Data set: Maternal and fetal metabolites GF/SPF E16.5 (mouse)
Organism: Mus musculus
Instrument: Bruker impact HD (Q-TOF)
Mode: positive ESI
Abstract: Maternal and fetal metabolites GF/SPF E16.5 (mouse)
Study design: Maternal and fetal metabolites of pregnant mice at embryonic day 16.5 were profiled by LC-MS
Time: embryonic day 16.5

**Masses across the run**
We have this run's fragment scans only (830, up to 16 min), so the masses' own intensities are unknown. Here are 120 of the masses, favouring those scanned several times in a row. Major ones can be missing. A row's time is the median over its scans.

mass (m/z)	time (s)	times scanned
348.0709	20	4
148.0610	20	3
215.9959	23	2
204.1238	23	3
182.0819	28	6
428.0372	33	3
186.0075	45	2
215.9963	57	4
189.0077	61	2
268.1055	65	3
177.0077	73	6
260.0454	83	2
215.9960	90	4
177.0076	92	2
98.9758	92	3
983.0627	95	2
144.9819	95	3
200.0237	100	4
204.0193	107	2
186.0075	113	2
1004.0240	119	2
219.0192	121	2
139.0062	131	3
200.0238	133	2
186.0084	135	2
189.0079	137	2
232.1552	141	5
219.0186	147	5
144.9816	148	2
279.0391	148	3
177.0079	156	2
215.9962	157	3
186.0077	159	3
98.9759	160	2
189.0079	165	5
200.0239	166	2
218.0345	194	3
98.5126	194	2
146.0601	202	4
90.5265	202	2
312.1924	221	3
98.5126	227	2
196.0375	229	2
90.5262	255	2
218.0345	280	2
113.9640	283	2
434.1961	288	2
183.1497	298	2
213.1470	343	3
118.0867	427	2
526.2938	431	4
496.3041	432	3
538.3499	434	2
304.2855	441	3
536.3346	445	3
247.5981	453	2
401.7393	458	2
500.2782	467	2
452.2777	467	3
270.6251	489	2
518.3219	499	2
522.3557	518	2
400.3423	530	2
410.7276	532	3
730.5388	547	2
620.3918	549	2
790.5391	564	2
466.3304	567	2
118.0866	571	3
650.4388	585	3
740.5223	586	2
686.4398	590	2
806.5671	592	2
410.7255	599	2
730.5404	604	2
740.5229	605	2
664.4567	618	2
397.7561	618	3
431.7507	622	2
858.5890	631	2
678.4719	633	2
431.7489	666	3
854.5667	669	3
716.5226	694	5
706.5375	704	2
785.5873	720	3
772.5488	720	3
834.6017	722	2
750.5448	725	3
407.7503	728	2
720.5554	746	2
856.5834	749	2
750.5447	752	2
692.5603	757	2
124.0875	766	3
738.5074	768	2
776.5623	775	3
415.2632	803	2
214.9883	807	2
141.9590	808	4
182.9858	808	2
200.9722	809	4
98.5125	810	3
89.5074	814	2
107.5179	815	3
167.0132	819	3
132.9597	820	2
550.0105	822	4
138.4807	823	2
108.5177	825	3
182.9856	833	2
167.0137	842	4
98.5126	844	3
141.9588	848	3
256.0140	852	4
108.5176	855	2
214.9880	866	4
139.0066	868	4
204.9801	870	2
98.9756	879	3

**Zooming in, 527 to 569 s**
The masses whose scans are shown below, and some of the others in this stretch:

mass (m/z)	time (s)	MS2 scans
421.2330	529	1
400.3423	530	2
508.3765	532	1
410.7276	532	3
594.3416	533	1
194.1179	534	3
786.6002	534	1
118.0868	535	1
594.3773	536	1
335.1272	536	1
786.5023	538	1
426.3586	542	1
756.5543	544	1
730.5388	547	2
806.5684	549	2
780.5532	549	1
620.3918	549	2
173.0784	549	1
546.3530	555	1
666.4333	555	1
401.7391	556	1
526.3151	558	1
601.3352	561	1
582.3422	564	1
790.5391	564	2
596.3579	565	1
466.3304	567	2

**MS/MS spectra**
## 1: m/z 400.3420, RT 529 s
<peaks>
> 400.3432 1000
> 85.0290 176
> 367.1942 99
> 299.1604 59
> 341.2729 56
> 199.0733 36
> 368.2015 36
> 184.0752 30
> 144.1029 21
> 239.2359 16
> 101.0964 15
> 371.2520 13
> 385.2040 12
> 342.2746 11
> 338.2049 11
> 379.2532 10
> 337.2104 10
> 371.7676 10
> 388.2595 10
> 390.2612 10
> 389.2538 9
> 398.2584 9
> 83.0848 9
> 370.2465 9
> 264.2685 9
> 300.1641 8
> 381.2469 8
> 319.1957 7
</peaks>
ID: Assigned ions: 239.2359 C16H31O+, 101.0964 C6H13O+, 85.0290 C4H5O2+. The ion is C23H46NO4+.

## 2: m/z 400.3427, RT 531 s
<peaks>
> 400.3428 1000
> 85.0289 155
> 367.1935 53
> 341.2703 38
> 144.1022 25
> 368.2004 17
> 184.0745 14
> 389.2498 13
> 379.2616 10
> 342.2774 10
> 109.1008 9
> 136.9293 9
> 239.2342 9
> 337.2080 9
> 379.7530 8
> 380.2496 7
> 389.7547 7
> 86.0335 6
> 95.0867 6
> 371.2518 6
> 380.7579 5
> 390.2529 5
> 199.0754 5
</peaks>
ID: Fragment formulas: 144.1022 C7H14NO2+, 109.1008 C8H13+, 85.0289 C4H5O2+. Lipid: CAR 16:0 (C23H45NO4, [M+H]+).

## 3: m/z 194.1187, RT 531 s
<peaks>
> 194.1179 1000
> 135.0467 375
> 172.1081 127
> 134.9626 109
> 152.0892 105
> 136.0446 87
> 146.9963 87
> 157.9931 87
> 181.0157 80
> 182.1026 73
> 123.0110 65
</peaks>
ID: Tentative composition C11H16NO2+. A better scan would help confirm this.

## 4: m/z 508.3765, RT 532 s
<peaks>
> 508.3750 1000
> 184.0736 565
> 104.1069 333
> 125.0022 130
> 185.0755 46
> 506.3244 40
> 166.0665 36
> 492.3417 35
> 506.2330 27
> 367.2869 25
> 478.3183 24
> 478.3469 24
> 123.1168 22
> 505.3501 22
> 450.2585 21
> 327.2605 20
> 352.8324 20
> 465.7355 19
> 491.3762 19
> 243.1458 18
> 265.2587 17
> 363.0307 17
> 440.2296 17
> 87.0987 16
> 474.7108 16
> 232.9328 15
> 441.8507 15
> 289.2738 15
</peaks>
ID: Fragments: 492.3417 C25H51NO6P+, 184.0736 C5H15NO4P+, 104.1069 C5H14NO+. Ion C26H55NO6P+, likely [M+H]+ of C26H54NO6P; structure open. (p = 0.86)

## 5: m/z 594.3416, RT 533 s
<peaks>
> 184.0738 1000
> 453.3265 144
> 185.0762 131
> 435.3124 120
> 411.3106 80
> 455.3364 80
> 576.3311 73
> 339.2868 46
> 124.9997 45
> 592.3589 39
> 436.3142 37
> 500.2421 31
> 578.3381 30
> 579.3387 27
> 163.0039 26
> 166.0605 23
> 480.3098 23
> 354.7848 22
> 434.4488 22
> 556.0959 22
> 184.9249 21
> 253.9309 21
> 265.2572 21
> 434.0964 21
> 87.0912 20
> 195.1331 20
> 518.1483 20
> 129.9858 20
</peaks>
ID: Fragments: 576.3311 C28H51NO9P+, 455.3364 C26H47O6+, 435.3124 C26H43O5+, 411.3106 C24H43O5+, 339.2868 C21H39O3+, 124.9997 C2H6O4P+. Tentative composition C28H53NO10P+. (p = 0.57)

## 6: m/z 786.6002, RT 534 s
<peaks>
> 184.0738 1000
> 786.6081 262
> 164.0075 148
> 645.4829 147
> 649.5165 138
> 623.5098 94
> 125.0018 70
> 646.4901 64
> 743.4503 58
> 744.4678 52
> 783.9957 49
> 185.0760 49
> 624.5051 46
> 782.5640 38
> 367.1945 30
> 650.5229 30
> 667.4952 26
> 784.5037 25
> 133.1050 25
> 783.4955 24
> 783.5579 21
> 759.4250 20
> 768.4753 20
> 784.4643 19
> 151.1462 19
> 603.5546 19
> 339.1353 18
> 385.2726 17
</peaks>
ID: PC 36:2, C44H84NO8P, [M+H]+; phosphatidylcholine by its class-specific fragments. Sum composition; the individual chains are not resolved.

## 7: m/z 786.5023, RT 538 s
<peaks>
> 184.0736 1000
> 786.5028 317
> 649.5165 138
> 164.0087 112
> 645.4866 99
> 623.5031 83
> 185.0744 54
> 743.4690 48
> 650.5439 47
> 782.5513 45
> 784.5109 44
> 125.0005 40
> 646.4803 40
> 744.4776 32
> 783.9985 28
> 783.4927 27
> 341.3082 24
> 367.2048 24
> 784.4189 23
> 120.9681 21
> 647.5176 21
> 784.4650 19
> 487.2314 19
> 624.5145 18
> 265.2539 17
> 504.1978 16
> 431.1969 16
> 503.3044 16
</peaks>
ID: Assigned ions: 649.5165 C41H70NaO4+, 164.0087 C2H8NNaO4P+. Tentative composition C43H74NNaO8P+. (p = 0.52)

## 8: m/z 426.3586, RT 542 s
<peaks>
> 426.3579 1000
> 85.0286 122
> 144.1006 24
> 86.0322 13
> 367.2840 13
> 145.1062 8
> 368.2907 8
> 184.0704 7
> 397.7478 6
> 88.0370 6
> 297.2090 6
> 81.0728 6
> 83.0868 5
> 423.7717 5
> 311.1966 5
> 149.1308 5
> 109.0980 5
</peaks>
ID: Assigned ions: 367.2840 C22H39O4+, 144.1006 C7H14NO2+, 85.0286 C4H5O2+. Level 3: CAR 18:1 | C25H47NO4 | [M+H]+. The chain is known only by its carbons and double bonds.

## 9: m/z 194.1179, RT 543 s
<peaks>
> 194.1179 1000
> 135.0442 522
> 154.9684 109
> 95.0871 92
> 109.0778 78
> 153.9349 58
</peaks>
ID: The ion is C11H16NO2+. (p = 0.93)

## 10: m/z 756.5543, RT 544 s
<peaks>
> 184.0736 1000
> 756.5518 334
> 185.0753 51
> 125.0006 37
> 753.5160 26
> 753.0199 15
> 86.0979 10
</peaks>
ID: phosphatidylcholine; PC 34:3; C42H78NO8P; [M+H]+.

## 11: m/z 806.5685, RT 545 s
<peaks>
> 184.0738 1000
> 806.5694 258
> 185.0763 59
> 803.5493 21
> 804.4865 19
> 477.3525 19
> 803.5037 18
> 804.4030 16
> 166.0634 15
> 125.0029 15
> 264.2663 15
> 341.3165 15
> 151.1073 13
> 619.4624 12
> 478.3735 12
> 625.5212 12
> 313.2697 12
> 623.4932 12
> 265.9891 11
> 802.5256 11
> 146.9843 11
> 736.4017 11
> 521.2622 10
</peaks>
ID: Lipid: PC 38:6 (C46H80NO8P, [M+H]+).

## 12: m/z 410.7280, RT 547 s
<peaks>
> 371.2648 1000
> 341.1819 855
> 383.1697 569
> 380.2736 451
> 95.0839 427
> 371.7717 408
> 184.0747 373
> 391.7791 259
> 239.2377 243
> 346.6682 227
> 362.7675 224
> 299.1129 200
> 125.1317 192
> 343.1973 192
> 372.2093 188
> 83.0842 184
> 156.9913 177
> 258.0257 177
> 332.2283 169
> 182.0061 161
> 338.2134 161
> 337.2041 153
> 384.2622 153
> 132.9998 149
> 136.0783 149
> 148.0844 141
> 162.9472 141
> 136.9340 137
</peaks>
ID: Not annotated.

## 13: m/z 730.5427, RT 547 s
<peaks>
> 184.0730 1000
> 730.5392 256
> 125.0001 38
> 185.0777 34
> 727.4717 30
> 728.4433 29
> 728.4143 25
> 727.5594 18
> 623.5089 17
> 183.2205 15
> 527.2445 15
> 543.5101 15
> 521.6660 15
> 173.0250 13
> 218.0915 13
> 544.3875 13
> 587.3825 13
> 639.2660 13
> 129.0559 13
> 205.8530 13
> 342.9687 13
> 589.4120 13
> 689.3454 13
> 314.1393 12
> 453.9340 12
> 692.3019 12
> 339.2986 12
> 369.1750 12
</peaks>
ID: Ion C40H77NO8P+, likely [M+H]+ of C40H76NO8P; structure open. (p = 0.81)

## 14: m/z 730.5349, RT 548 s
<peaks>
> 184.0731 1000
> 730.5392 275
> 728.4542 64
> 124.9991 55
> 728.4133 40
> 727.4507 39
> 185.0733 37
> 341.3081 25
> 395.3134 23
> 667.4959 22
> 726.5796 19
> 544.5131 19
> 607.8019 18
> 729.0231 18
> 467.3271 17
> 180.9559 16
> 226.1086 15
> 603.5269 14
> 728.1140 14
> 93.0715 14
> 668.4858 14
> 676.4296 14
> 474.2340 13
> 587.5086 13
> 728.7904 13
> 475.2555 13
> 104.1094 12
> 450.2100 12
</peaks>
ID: Assigned product ions: 184.0731 C5H15NO4P+, 124.9991 C2H6O4P+. [M+H]+ of PC 32:2, C40H76NO8P (rule-based lipid annotation). Only the total of carbons and double bonds is known.

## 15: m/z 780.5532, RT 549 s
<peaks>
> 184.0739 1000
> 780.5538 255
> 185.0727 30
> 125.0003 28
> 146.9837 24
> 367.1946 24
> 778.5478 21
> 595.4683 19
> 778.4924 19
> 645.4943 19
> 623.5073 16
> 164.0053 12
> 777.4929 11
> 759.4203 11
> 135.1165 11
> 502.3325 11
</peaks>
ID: Ion C44H79NO8P+, likely [M+H]+ of C44H78NO8P; structure open. (p = 0.98) Class: Glycerophospholipids.

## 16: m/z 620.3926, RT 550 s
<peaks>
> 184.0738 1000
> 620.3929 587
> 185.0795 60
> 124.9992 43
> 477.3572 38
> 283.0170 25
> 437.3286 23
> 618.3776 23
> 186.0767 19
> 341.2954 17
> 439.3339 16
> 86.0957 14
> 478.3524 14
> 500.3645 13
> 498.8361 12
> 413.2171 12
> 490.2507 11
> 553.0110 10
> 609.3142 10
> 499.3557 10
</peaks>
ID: Ion C31H59NO9P+, likely [M+H]+ of C31H58NO9P; structure open. (p = 0.84) Class: Glycerophospholipids.

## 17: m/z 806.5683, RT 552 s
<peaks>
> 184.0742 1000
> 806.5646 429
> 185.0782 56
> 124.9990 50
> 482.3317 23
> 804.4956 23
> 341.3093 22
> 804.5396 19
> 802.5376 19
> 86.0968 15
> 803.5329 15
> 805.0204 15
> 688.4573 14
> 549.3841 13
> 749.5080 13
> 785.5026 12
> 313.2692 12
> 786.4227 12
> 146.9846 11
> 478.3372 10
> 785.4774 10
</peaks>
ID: Lipid: PC 38:6 (C46H80NO8P, [M+H]+).

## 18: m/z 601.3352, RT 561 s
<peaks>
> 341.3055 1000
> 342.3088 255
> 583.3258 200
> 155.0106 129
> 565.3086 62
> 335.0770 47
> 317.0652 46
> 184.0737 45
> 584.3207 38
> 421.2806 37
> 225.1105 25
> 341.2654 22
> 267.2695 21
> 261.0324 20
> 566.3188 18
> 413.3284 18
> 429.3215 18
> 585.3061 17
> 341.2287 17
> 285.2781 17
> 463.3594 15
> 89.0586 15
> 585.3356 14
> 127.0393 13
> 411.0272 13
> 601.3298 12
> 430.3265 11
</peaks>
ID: Peaks explained: 583.3258 C27H52O11P+, 341.3055 C21H41O3+. [M+H]+ of LPI 18:0, C27H53O12P. (p = 0.93)

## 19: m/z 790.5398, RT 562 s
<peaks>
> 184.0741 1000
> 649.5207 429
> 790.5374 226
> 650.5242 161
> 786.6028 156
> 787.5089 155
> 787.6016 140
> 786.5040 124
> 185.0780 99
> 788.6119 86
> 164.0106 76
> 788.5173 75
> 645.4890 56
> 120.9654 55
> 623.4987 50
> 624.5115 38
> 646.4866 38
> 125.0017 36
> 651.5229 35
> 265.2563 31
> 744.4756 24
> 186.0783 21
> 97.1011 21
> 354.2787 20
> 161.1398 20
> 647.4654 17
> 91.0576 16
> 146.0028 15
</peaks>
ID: Assigned product ions: 649.5207 C43H69O4+, 645.4890 C43H65O4+, 164.0106 C4H7NO4P+. The ion is C45H77NO8P+. (p = 1.00)

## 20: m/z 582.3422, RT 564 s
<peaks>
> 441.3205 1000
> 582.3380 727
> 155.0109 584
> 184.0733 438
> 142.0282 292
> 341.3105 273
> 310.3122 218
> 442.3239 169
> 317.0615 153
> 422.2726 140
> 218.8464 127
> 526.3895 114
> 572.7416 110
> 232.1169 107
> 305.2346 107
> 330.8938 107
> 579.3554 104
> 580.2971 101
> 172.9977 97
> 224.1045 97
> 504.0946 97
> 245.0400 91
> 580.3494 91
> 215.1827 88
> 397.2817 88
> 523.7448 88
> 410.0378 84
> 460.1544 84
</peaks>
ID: Neutral losses: C2H8NO4P to 441.3205. Tentative composition C27H53NO10P+. A better scan would help confirm this. (p = 0.87)

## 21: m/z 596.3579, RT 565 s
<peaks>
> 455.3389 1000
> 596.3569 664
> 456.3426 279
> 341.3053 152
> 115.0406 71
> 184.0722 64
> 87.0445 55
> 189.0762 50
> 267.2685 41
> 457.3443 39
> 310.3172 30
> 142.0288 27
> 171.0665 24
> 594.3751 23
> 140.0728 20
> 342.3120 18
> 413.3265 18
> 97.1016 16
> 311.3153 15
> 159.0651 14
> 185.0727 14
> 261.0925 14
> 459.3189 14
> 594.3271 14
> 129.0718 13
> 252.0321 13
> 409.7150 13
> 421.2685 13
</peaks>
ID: Peaks explained: 341.3053 C21H41O3+, 184.0722 C5H15NO4P+. The ion is C28H55NO10P+. (p = 0.98)

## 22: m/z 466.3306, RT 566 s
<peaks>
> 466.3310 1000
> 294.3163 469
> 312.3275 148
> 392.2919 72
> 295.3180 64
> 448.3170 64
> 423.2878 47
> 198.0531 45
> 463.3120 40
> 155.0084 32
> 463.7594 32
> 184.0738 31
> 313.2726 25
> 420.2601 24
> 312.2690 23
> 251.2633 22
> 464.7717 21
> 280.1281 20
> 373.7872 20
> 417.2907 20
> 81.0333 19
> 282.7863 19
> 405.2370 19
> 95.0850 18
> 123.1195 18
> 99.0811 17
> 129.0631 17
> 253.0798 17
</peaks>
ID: Neutral losses: H2O to 448.3170. Assigned product ions: 392.2919 C20H43NO4P+, 294.3163 C20H40N+. Likely the lipid LPE O-18:1 (C23H48NO6P, [M+H]+). (p = 0.82)

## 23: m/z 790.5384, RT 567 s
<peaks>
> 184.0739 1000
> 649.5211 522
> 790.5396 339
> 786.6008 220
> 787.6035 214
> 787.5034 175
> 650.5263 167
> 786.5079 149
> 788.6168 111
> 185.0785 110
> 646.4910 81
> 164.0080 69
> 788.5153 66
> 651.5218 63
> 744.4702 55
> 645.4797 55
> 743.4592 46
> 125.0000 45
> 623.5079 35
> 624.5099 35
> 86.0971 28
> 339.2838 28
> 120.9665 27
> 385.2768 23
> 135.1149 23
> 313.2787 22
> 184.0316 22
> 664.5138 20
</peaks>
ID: Fragments: 649.5211 C43H69O4+, 125.0000 C2H6O4P+. The ion is C45H77NO8P+. (p = 1.00)

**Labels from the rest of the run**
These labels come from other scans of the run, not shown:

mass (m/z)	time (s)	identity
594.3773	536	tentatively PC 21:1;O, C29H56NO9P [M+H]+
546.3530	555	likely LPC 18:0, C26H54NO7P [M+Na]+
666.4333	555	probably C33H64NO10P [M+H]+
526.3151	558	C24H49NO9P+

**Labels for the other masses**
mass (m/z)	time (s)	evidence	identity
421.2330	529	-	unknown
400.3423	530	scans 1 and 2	CAR 16:0, C23H45NO4 [M+H]+
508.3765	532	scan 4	probably C26H54NO6P [M+H]+
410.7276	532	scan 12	unknown
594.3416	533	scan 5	tentatively C28H53NO10P+
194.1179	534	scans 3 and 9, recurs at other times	tentatively C11H16NO2+ (perhaps background, or a peak's tail)
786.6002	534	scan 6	PC 36:2, C44H84NO8P [M+H]+
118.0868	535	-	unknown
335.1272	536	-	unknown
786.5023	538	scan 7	tentatively C43H74NNaO8P+
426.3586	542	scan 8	CAR 18:1, C25H47NO4 [M+H]+
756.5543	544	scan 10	PC 34:3, C42H78NO8P [M+H]+
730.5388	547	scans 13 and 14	PC 32:2, C40H76NO8P [M+H]+
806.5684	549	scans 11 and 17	PC 38:6, C46H80NO8P [M+H]+
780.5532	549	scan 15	probably C44H78NO8P [M+H]+
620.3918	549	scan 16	probably C31H58NO9P [M+H]+
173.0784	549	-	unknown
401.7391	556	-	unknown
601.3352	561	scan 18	LPI 18:0, C27H53O12P [M+H]+
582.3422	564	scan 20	tentatively C27H53NO10P+
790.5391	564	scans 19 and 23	C45H77NO8P+
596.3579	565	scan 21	C28H55NO10P+
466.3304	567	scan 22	likely LPE O-18:1, C23H48NO6P [M+H]+